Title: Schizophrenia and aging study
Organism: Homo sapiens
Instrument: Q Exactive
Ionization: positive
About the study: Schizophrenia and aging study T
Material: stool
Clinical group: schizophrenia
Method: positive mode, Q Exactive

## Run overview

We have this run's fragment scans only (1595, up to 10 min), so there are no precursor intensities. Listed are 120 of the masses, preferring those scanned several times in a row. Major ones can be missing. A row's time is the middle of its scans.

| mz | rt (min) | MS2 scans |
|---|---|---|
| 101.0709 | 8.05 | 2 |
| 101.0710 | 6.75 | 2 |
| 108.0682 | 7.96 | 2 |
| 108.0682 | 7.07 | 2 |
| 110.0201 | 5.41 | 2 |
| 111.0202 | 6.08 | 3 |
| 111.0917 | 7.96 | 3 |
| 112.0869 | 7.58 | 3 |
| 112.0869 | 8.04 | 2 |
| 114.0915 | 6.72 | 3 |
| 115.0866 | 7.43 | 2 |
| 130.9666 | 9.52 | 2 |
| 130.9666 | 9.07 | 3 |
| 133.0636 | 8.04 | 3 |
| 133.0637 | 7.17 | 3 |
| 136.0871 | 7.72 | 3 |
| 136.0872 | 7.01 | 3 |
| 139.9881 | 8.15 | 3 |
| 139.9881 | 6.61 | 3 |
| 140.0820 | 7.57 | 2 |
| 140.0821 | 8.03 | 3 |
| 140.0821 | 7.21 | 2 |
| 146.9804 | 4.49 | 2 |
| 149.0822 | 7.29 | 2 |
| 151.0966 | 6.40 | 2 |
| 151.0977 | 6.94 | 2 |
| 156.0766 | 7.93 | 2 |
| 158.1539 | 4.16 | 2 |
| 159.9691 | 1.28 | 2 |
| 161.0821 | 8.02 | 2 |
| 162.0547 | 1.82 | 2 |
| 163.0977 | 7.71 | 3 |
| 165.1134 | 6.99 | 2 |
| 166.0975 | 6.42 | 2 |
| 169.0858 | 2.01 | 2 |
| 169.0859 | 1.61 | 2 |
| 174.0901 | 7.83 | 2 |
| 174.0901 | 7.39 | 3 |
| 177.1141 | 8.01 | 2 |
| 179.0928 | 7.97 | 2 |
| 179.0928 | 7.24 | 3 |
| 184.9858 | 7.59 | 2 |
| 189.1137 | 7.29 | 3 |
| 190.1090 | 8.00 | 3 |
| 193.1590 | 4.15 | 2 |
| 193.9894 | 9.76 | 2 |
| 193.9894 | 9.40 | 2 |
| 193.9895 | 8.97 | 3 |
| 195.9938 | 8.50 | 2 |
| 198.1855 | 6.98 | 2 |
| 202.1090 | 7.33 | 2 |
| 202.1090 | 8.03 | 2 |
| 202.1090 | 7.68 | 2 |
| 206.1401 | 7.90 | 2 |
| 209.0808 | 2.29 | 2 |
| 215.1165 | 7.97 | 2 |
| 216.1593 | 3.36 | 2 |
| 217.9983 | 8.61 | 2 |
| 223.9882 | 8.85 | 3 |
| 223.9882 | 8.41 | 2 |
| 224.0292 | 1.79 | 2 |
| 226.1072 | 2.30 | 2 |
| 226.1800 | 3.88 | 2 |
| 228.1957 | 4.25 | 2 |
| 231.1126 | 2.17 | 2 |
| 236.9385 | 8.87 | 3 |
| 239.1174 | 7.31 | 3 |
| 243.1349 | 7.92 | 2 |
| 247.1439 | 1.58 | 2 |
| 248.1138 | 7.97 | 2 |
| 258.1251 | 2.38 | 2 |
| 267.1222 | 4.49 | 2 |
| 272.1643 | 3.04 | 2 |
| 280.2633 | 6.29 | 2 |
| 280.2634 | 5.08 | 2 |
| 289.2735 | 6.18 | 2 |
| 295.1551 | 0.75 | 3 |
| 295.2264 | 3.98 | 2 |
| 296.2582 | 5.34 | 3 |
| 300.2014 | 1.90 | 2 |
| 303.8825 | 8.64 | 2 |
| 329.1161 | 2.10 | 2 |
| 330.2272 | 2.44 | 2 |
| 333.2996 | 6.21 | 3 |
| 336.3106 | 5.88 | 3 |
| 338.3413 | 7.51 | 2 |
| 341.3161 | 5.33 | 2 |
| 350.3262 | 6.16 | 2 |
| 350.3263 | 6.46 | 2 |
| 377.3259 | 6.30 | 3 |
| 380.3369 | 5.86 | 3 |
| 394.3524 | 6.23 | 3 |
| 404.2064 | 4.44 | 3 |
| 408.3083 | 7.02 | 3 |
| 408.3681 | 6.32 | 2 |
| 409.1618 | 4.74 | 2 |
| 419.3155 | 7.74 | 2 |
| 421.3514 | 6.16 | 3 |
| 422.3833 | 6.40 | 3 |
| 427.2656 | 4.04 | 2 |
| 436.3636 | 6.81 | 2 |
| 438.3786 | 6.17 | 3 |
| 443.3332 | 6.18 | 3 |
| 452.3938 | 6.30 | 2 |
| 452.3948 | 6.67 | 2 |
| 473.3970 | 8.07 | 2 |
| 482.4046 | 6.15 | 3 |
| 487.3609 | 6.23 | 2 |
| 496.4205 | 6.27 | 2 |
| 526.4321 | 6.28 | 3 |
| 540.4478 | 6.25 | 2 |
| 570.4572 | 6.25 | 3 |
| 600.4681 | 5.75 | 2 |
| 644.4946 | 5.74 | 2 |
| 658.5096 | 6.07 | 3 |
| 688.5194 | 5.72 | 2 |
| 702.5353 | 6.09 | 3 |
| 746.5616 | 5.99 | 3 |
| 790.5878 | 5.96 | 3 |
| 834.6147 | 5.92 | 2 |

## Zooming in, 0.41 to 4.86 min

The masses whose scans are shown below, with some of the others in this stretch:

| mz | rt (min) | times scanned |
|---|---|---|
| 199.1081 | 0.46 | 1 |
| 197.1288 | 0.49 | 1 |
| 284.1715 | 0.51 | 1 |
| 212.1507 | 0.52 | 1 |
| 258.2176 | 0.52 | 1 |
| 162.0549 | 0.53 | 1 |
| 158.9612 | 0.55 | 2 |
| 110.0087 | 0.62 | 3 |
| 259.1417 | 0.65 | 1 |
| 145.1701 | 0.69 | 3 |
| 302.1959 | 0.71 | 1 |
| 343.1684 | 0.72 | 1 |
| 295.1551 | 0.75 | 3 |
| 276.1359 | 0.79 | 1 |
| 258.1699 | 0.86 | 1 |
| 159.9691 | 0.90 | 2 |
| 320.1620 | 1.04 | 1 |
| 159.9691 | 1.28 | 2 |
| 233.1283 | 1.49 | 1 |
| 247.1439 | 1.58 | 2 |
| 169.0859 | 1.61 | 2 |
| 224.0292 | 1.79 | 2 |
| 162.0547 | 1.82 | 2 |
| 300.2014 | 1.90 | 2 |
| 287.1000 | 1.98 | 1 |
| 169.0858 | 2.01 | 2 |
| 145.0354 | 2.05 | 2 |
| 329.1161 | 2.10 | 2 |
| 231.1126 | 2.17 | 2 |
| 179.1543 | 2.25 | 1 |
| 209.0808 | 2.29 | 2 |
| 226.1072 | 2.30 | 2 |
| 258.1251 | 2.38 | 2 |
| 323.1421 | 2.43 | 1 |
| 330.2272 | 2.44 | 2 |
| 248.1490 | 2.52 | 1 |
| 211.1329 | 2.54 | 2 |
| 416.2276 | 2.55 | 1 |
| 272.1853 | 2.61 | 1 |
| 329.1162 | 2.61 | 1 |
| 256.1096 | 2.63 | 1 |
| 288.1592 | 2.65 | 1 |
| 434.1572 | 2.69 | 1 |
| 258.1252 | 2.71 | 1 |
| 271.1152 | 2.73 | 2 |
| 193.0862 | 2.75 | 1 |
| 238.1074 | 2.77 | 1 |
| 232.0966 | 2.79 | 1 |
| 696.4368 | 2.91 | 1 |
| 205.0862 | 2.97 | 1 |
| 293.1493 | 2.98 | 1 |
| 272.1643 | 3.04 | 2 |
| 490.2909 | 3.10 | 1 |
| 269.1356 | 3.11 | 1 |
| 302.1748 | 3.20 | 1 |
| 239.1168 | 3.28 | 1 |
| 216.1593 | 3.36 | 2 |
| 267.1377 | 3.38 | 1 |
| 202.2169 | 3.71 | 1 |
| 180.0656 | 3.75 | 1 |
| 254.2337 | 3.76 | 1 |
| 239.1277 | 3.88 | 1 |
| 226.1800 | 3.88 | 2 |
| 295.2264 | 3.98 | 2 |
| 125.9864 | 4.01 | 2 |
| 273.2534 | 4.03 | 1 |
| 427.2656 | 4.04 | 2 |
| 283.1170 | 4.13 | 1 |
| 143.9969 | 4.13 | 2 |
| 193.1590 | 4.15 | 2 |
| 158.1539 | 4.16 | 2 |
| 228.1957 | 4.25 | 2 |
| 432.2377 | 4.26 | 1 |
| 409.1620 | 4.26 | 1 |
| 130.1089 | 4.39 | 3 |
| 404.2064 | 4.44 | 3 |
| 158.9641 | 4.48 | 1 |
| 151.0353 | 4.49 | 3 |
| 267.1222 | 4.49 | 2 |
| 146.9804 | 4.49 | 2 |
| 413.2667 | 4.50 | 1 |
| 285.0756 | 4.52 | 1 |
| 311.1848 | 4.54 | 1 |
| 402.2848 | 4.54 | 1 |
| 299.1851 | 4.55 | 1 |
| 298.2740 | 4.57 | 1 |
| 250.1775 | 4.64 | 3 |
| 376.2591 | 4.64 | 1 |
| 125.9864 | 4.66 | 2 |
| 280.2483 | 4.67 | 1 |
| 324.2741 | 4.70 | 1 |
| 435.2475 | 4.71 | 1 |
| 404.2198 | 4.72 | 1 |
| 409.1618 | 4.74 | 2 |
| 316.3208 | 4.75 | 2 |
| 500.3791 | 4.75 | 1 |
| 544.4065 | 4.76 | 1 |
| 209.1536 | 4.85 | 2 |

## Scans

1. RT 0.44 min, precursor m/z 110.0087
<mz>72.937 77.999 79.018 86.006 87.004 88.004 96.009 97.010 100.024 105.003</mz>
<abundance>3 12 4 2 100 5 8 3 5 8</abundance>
Likely magnesium adduct ion: MgC3H4NO2+. Estimated probability 0.94.

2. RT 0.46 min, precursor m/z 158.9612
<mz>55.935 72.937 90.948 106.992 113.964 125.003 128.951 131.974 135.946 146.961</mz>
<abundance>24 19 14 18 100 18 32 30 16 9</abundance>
Likely inorganic or metal-containing ion. Estimated probability 0.80.

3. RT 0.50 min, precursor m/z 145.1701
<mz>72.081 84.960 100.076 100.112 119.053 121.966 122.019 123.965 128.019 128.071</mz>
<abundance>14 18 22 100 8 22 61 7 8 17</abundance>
Likely formula C8H20N2 ([M+H]+, ion C8H21N2+). Much of the strong signal is not assigned to this ion.

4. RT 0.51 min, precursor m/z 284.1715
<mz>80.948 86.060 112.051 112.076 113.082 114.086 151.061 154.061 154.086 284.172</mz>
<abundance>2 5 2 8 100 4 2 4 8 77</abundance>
Formula only (level 4): C12H21N5O3, [M+H]+.
Peak assignments: m/z 86.060 C4H8NO+ loss of C8H14N4O2; m/z 112.076 C6H10NO+ loss of C6H12N4O2; m/z 113.082 C4H9N4+ loss of C8H13NO3; m/z 154.086 C8H12NO2+ loss of C4H10N4O; m/z 284.172 precursor

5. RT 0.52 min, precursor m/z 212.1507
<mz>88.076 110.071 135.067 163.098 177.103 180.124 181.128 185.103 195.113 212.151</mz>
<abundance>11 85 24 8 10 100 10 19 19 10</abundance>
Likely formula C9H17N5O ([M+H]+, ion C9H18N5O+). Estimated probability 0.70.
Peak assignments: m/z 88.076 C4H10NO+ loss of C5H8N4; m/z 110.071 C5H8N3+ loss of C4H10N2O; m/z 135.067 C6H7N4+; m/z 163.098 C8H11N4+; m/z 180.124 C8H14N5+ loss of CH4O; m/z 212.151 precursor

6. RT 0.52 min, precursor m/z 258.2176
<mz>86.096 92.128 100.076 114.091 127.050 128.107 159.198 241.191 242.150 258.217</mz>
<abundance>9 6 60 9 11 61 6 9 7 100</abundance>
Likely formula C13H27N3O2 ([M+H]+, ion C13H28N3O2+). Estimated probability 0.82.
Candidates for C13H27N3O2 [M+H]+, with the chance of each: CCCC(=O)NCCCCNCCCNC(C)=O (in silico): 0.12; CCCC(=O)NCCCNCCCCNC(C)=O (in silico): 0.07; not listed: 0.81
Peak assignments: m/z 86.096 C5H12N+ loss of C8H16N2O2; m/z 100.076 C5H10NO+ loss of C8H18N2O; m/z 114.091 C6H12NO+ loss of C7H16N2O; m/z 127.050 C5H7N2O2+; m/z 128.107 C7H14NO+ loss of C6H14N2O; m/z 241.191 C13H25N2O2+ loss of NH3; m/z 258.217 precursor

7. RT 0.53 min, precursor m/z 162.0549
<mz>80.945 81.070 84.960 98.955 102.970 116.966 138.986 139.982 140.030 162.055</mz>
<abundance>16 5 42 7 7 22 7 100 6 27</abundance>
Likely magnesium adduct ion: MgC3H12N3OS+. Estimated probability 0.56.

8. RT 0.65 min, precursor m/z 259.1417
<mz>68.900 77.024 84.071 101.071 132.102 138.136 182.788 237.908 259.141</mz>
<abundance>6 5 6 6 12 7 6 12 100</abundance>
The ion is C13H20N2NaO2+. This ion alone may not settle the call.

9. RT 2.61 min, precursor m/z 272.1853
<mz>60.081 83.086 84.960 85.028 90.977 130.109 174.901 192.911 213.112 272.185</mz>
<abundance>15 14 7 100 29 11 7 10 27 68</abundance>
[M+H]+ of CAR 7:1, C14H25NO4 (rule-based lipid annotation). Double-bond position and branching are not determined.
Peak assignments: m/z 60.081 C3H10N+; m/z 83.086 C6H11+ loss of C8H15NO4; m/z 85.028 C4H5O2+ loss of C10H21NO2; m/z 213.112 C11H17O4+ loss of C3H9N; m/z 272.185 precursor

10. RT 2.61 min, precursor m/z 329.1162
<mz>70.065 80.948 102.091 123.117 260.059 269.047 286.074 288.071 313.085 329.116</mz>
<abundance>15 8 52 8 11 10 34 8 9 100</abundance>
Likely formula C17H17ClN4O ([M+H]+, ion C17H18ClN4O+). Estimated probability 0.95. Likely class: Benzodiazepines.
Peak assignments: m/z 70.065 C4H8N+; m/z 102.091 C5H12NO+; m/z 123.117 C9H15+; m/z 260.059 C13H11ClN3O+ loss of C4H7N; m/z 269.047 C15H10ClN2O+ loss of C2H8N2; m/z 286.074 C15H13ClN3O+ loss of C2H5N; m/z 313.085 C16H14ClN4O+ loss of CH4; m/z 329.116 precursor

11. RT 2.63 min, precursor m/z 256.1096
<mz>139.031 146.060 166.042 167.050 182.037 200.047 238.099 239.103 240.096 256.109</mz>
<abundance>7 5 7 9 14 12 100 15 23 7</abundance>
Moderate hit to Radafaxine, c1ccc(Cl)cc1C1(O)OCC(C)(C)NC1C; C13H18ClNO2 as [M+H]+. The formula is firmer than the structure. Could also be hydroxybupropion (CC(NC(C)(C)CO)C(=O)c1cccc(Cl)c1).
Peak assignments: m/z 139.031 C8H8Cl+ loss of C5H11NO2; m/z 166.042 C9H9ClN+ loss of C4H10O2; m/z 182.037 C9H9ClNO+ loss of C4H10O; m/z 238.099 C13H17ClNO+ loss of H2O; m/z 256.109 precursor

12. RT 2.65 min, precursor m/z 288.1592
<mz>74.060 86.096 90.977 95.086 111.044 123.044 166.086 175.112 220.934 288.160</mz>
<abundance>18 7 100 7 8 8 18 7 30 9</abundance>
Low-mass fragments fit 123.044 C7H7O2+, 111.044 C6H7O2+, 95.086 C7H11+, 86.096 C5H12N+, 74.060 C3H8NO+.

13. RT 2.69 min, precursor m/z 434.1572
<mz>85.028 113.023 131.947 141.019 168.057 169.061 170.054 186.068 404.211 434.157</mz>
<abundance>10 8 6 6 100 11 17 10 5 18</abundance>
Best ion formula, uncertain: C19H29ClNO8+. Estimated probability 0.70.
Peak assignments: m/z 85.028 C4H5O2+; m/z 113.023 C5H5O3+; m/z 141.019 C6H5O4+; m/z 168.057 C9H11ClN+; m/z 186.068 C9H13ClNO+; m/z 434.157 precursor

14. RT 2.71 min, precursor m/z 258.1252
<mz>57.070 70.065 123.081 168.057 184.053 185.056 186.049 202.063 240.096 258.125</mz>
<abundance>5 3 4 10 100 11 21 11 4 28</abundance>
Likely formula C13H20ClNO2 ([M+H]+, ion C13H21ClNO2+). Estimated probability 0.96.
Candidates for C13H20ClNO2 [M+H]+, with the chance of each: CC(NC(C)(C)C)C(O)c1ccc(O)c(Cl)c1: 0.45; not listed: 0.55
Peak assignments: m/z 57.070 C4H9+; m/z 168.057 C9H11ClN+ loss of C4H10O2; m/z 184.053 C9H11ClNO+ loss of C4H10O; m/z 202.063 C9H13ClNO2+ loss of C4H8; m/z 258.125 precursor

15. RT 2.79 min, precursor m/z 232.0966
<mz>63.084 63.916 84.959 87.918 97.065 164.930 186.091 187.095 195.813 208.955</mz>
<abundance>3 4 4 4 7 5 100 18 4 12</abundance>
Best ion formula, uncertain: C13H14NO3+. This ion alone may not settle the call. Estimated probability 0.88.
Peak assignments: m/z 97.065 C6H9O+ loss of C7H5NO2; m/z 186.091 C12H12NO+ loss of CH2O2

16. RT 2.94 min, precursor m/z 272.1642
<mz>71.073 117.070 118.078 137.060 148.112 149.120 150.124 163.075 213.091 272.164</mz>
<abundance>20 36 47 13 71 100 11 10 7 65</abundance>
Likely Nisoxetine, CNCCC(Oc1ccccc1OC)c1ccccc1 (C17H21NO2, [M+H]+). Estimated probability 0.84.
Candidates for C17H21NO2 [M+H]+, with the chance of each: Nisoxetine, CNCCC(Oc1ccccc1OC)c1ccccc1: 0.84; 4-Hydroxyatomoxetine, CNCCC(Oc1ccc(O)cc1C)c1ccccc1: 0.14; not listed: 0.02
Peak assignments: m/z 117.070 C9H9+ loss of C8H13NO2; m/z 118.078 C9H10+•; m/z 137.060 C8H9O2+ loss of C9H13N; m/z 148.112 C10H14N+ (*C(CCNC)c1ccccc1); m/z 149.120 C10H15N+•; m/z 163.075 C10H11O2+ loss of C7H11N; m/z 213.091 C14H13O2+ (*C(Oc1ccccc1OC)c1ccccc1); m/z 272.164 precursor

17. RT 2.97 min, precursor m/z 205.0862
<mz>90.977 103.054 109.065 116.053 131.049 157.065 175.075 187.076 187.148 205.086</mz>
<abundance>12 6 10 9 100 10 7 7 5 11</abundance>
The ion is C12H13O3+. Estimated probability 0.92.
Peak assignments: m/z 103.054 C8H7+ loss of C4H6O3; m/z 109.065 C7H9O+ loss of C5H4O2; m/z 131.049 C9H7O+ loss of C3H6O2; m/z 157.065 C11H9O+ loss of CH4O2; m/z 175.075 C11H11O2+ loss of CH2O; m/z 187.076 C12H11O2+ loss of H2O; m/z 205.086 precursor

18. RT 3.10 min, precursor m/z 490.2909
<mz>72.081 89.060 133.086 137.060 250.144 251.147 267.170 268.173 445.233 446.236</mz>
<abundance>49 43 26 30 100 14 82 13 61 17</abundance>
Best ion formula, uncertain: C26H40N3O6+. Estimated probability 0.55.
Peak assignments: m/z 72.081 C4H10N+; m/z 137.060 C8H9O2+; m/z 250.144 C14H20NO3+; m/z 267.170 C14H23N2O3+; m/z 445.233 C24H33N2O6+ loss of C2H7N

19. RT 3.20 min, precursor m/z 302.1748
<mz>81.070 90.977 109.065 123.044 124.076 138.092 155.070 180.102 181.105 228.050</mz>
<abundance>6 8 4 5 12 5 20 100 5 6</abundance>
Likely formula C18H23NO3 ([M+H]+, ion C18H24NO3+). Estimated probability 0.70.
Peak assignments: m/z 81.070 C6H9+; m/z 109.065 C7H9O+ loss of C11H15NO2; m/z 123.044 C7H7O2+ loss of C11H17NO; m/z 124.076 C7H10NO+ loss of C11H14O2; m/z 138.092 C8H12NO+ loss of C10H12O2; m/z 155.070 C8H11O3+ loss of C10H13N; m/z 180.102 C10H14NO2+ loss of C8H10O

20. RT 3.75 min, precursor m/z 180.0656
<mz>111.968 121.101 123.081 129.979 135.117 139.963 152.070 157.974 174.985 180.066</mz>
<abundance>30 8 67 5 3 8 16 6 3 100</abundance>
Precursor loses CO to 152.070. Low-mass fragments fit 152.070 C8H10NO2+.

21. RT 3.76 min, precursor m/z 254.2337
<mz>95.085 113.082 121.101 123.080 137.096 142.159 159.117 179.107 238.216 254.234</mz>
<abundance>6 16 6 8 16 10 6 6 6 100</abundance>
The ion is C13H28N5+. A better scan would help confirm this.

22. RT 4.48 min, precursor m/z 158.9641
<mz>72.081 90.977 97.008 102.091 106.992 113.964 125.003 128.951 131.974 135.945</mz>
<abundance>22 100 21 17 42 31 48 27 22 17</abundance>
Likely salt cluster ion. A better scan would help confirm this. Estimated probability 0.78.

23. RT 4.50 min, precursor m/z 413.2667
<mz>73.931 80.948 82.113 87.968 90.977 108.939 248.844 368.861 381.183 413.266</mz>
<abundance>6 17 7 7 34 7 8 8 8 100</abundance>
Best ion formula, uncertain: C24H38NaO4+. A better scan would help confirm this.

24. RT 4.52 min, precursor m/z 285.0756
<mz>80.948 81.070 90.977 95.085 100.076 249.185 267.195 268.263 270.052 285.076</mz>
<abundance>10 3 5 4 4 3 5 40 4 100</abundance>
Best ion formula, uncertain: C16H13O5+. The call may need more than this one scan.

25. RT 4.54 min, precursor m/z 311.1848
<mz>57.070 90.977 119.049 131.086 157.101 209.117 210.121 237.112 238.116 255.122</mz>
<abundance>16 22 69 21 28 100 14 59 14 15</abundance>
Likely formula C17H26O5 ([M+H]+, ion C17H27O5+). A better scan would help confirm this. Estimated probability 0.82.
Peak assignments: m/z 57.070 C4H9+; m/z 119.049 C8H7O+ loss of C9H20O4; m/z 131.086 C10H11+ loss of C7H16O5; m/z 157.101 C12H13+; m/z 209.117 C12H17O3+ loss of C5H10O2; m/z 237.112 C13H17O4+ loss of C4H10O; m/z 255.122 C13H19O5+ loss of C4H8

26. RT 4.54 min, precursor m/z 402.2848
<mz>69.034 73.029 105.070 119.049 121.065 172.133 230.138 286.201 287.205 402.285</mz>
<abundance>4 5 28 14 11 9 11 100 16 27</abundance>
Best ion formula, uncertain: C21H40NO6+. Estimated probability 0.54.
Candidates for C21H39NO6 [M+H]+, with the chance of each: butyl 3-[bis(3-butoxy-3-oxopropyl)amino]propanoate, CCCCOC(=O)CCN(CCC(=O)OCCCC)CCC(=O)OCCCC: 0.41; CC(C)COC(=O)CCN(CCC(=O)OCC(C)C)CCC(=O)OCC(C)C: 0.04; not listed: 0.55
Peak assignments: m/z 73.029 C3H5O2+; m/z 105.070 C8H9+; m/z 119.049 C8H7O+; m/z 121.065 C8H9O+; m/z 172.133 C9H18NO2+; m/z 230.138 C11H20NO4+ loss of C10H20O2; m/z 286.201 C15H28NO4+ loss of C6H12O2; m/z 402.285 precursor

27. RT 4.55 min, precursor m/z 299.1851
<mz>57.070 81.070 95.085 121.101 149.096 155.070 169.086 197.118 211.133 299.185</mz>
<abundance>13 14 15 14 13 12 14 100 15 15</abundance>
Likely formula C16H26O5 ([M+H]+, ion C16H27O5+). Estimated probability 0.78.
Peak assignments: m/z 57.070 C4H9+; m/z 81.070 C6H9+; m/z 95.085 C7H11+; m/z 121.101 C9H13+ loss of C7H14O5; m/z 149.096 C10H13O+ loss of C6H14O4; m/z 155.070 C8H11O3+ loss of C8H16O2; m/z 169.086 C9H13O3+ loss of C7H14O2; m/z 197.118 C11H17O3+ loss of C5H10O2; m/z 211.133 C12H19O3+ loss of C4H8O2; m/z 299.185 precursor

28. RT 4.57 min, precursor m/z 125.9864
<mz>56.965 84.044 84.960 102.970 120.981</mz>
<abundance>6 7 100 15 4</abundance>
Likely calcium adduct ion: CaC3H4NO2+. Estimated probability 0.65.

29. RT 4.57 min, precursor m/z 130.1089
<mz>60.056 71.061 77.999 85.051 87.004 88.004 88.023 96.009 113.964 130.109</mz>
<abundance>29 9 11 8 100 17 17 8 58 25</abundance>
Likely formula C4H11N5 ([M+H]+, ion C4H12N5+). Much of the strong signal is not assigned to this ion.

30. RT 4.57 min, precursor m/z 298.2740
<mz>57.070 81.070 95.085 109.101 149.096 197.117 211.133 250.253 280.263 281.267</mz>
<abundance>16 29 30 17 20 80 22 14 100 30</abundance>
Best ion formula, uncertain: C18H36NO2+. Estimated probability 0.88.
Peak assignments: m/z 57.070 C4H9+; m/z 81.070 C6H9+; m/z 95.085 C7H11+; m/z 109.101 C8H13+ loss of C10H23NO2; m/z 149.096 C10H13O+; m/z 250.253 C17H32N+ loss of CH4O2; m/z 280.263 C18H34NO+ loss of H2O

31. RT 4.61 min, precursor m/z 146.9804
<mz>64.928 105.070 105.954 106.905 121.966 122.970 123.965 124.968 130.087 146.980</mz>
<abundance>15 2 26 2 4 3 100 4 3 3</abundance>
Likely inorganic or metal-containing ion. Estimated probability 0.80.

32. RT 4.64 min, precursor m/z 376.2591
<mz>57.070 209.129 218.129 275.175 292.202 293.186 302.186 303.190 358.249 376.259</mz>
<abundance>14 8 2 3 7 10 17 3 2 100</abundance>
Likely CC(C)(C)C(=O)Nc1cc(NC(=O)C(C)(C)C)cc(NC(=O)C(C)(C)C)c1 (C21H33N3O3, [M+H]+). Estimated probability 0.75.
Candidates for C21H33N3O3 [M+H]+, with the chance of each: CC(C)(C)C(=O)Nc1cc(NC(=O)C(C)(C)C)cc(NC(=O)C(C)(C)C)c1: 0.75; not listed: 0.25
Peak assignments: m/z 57.070 C4H9+ (*C(C)(C)C); m/z 209.129 C11H17N2O2+ loss of C10H17NO; m/z 218.129 C12H16N3O+ loss of C9H18O2; m/z 275.175 C16H23N2O2+ (*c1cc(NC(=O)C(C)(C)C)cc(NC(=O)C(C)(C)C)c1); m/z 292.202 C16H26N3O2+ (*Nc1cc(NC(=O)C(C)(C)C)cc(NC(=O)C(C)(C)C)c1); m/z 293.186 C16H25N2O3+ loss of C5H9N; m/z 302.186 C17H24N3O2+ loss of C4H10O; m/z 358.249 C21H32N3O2+ loss of H2O; m/z 376.259 precursor

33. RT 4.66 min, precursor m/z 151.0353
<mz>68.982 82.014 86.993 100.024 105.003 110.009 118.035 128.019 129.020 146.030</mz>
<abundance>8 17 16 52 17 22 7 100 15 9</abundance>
Likely magnesium adduct ion: MgC5H7N2O2+. Estimated probability 0.79.

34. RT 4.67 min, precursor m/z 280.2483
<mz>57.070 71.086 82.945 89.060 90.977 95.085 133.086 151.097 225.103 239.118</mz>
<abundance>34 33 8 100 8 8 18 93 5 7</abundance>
Tentatively 2-[2-(2-octoxyethoxy)ethoxy]ethanol, CCCCCCCCOCCOCCOCCO (C14H30O4, [M+NH4]+). Estimated probability 0.56.
Candidates for C14H30O4 [M+NH4]+, with the chance of each: 2-[2-(2-octoxyethoxy)ethoxy]ethanol, CCCCCCCCOCCOCCOCCO: 0.56; 2-[2-[2-(2-ethylhexoxy)ethoxy]ethoxy]ethanol, CCCCC(CC)COCCOCCOCCO: 0.03; not listed: 0.41
Peak assignments: m/z 57.070 C4H9+; m/z 71.086 C5H11+; m/z 95.085 C7H11+; m/z 151.097 C6H15O4+ loss of C8H19N

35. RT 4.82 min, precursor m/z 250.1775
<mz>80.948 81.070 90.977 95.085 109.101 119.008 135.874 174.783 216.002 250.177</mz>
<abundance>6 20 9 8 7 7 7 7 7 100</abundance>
The ion is C13H25NNaO2+. This ion alone may not settle the call.

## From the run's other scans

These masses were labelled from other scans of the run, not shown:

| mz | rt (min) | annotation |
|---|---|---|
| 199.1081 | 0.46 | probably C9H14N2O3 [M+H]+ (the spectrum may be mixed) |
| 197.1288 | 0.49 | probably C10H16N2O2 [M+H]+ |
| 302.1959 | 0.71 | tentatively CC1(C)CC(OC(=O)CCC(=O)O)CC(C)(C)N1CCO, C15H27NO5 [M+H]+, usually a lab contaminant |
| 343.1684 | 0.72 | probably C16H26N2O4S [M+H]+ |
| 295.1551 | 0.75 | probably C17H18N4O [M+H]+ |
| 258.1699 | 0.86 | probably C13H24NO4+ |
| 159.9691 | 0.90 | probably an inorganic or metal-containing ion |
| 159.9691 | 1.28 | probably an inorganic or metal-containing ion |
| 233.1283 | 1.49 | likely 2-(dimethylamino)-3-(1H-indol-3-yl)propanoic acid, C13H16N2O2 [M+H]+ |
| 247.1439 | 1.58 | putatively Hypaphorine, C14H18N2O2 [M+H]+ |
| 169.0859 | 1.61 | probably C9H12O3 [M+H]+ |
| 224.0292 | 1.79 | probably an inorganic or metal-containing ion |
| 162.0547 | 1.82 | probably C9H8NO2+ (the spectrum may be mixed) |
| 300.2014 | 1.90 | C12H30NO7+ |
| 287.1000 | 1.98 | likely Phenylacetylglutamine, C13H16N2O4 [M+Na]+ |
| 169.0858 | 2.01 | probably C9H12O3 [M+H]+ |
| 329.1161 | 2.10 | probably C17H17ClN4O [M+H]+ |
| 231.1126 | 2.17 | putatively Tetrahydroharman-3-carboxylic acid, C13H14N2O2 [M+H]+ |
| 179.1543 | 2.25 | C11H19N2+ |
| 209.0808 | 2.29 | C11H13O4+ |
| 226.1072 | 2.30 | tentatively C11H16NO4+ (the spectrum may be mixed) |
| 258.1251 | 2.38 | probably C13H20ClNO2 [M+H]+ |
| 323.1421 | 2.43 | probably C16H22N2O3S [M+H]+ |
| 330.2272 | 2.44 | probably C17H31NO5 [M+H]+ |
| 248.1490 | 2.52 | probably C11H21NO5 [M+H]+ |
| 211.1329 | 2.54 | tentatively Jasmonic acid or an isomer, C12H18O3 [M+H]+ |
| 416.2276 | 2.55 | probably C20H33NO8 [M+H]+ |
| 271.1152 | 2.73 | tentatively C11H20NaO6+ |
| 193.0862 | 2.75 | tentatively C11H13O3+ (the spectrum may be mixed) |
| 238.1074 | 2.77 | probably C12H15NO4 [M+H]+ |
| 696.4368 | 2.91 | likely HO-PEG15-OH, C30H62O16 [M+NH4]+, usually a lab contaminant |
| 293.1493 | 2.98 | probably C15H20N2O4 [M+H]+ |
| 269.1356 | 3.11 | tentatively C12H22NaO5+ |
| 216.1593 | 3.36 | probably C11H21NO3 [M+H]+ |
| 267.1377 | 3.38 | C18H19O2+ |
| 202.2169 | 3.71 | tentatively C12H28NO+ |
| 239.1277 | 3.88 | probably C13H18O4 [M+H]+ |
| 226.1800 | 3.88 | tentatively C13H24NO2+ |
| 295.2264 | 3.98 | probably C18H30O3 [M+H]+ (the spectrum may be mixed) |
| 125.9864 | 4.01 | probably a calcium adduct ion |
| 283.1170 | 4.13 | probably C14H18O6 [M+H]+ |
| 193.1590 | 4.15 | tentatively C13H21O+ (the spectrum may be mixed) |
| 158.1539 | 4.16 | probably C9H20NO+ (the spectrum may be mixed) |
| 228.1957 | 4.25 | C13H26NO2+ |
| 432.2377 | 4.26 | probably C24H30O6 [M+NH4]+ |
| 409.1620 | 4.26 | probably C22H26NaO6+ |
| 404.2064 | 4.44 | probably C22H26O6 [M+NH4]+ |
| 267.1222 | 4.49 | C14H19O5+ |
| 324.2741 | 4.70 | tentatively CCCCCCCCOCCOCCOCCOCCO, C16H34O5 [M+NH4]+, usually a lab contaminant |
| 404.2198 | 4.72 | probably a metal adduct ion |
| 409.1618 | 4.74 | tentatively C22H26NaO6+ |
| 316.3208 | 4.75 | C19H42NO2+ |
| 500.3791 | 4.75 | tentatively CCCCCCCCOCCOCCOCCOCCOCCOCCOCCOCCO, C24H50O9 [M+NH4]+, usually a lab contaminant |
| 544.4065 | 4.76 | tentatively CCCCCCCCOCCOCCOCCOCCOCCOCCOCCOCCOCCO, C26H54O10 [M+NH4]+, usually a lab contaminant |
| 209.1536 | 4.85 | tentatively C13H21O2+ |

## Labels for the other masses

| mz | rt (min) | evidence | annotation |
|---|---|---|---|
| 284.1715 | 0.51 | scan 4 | probably C12H21N5O3 [M+H]+ |
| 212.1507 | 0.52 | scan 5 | probably C9H17N5O [M+H]+ |
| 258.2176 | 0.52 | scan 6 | probably C13H27N3O2 [M+H]+ |
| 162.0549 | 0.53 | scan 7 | probably a magnesium adduct ion |
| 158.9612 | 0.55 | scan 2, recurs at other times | probably an inorganic or metal-containing ion (perhaps background, or a peak's tail) |
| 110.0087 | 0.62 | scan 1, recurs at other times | probably a magnesium adduct ion (perhaps background, or a peak's tail) |
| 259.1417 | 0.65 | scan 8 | probably C13H20N2NaO2+ |
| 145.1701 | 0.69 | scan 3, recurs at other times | probably C8H20N2 [M+H]+ (the spectrum may be mixed) (perhaps background, or a peak's tail) |
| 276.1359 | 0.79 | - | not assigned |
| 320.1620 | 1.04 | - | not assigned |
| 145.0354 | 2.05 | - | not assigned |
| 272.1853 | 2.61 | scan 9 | CAR 7:1, C14H25NO4 [M+H]+ |
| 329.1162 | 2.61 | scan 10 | probably C17H17ClN4O [M+H]+ |
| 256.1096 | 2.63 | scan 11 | tentatively Radafaxine or an isomer, C13H18ClNO2 [M+H]+ |
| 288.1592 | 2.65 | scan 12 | not assigned |
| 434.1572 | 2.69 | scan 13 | tentatively C19H29ClNO8+ |
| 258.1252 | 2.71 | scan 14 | probably C13H20ClNO2 [M+H]+ |
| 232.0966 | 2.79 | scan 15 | tentatively C13H14NO3+ |
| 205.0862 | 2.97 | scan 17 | C12H13O3+ |
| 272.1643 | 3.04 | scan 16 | likely Nisoxetine, C17H21NO2 [M+H]+ |
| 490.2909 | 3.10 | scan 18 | tentatively C26H40N3O6+ |
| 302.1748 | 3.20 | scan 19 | probably C18H23NO3 [M+H]+ |
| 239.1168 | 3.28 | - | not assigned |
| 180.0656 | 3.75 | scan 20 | not assigned |
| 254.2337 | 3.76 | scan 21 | probably C13H28N5+ |
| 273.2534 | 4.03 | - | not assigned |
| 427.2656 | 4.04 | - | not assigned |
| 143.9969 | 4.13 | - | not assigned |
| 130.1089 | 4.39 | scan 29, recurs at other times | probably C4H11N5 [M+H]+ (the spectrum may be mixed) (perhaps background, or a peak's tail) |
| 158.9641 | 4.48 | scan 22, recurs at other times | probably a salt cluster ion (perhaps background, or a peak's tail) |
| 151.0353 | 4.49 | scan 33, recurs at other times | probably a magnesium adduct ion (perhaps background, or a peak's tail) |
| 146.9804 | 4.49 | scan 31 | probably an inorganic or metal-containing ion |
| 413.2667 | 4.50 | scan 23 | tentatively C24H38NaO4+ |
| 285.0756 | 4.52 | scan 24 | tentatively C16H13O5+ |
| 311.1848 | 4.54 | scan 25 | probably C17H26O5 [M+H]+ |
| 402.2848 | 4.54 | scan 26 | tentatively C21H40NO6+ |
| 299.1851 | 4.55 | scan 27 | probably C16H26O5 [M+H]+ |
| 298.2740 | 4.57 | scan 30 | tentatively C18H36NO2+ |
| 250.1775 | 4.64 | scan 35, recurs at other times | probably C13H25NNaO2+ (perhaps background, or a peak's tail) |
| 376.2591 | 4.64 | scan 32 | likely CC(C)(C)C(=O)Nc1cc(NC(=O)C(C)(C)C)cc(NC(=O)C(C)(C)C)c1, C21H33N3O3 [M+H]+, usually a lab contaminant |
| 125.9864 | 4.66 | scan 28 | probably a calcium adduct ion |
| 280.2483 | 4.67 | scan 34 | tentatively 2-[2-(2-octoxyethoxy)ethoxy]ethanol, C14H30O4 [M+NH4]+, usually a lab contaminant |
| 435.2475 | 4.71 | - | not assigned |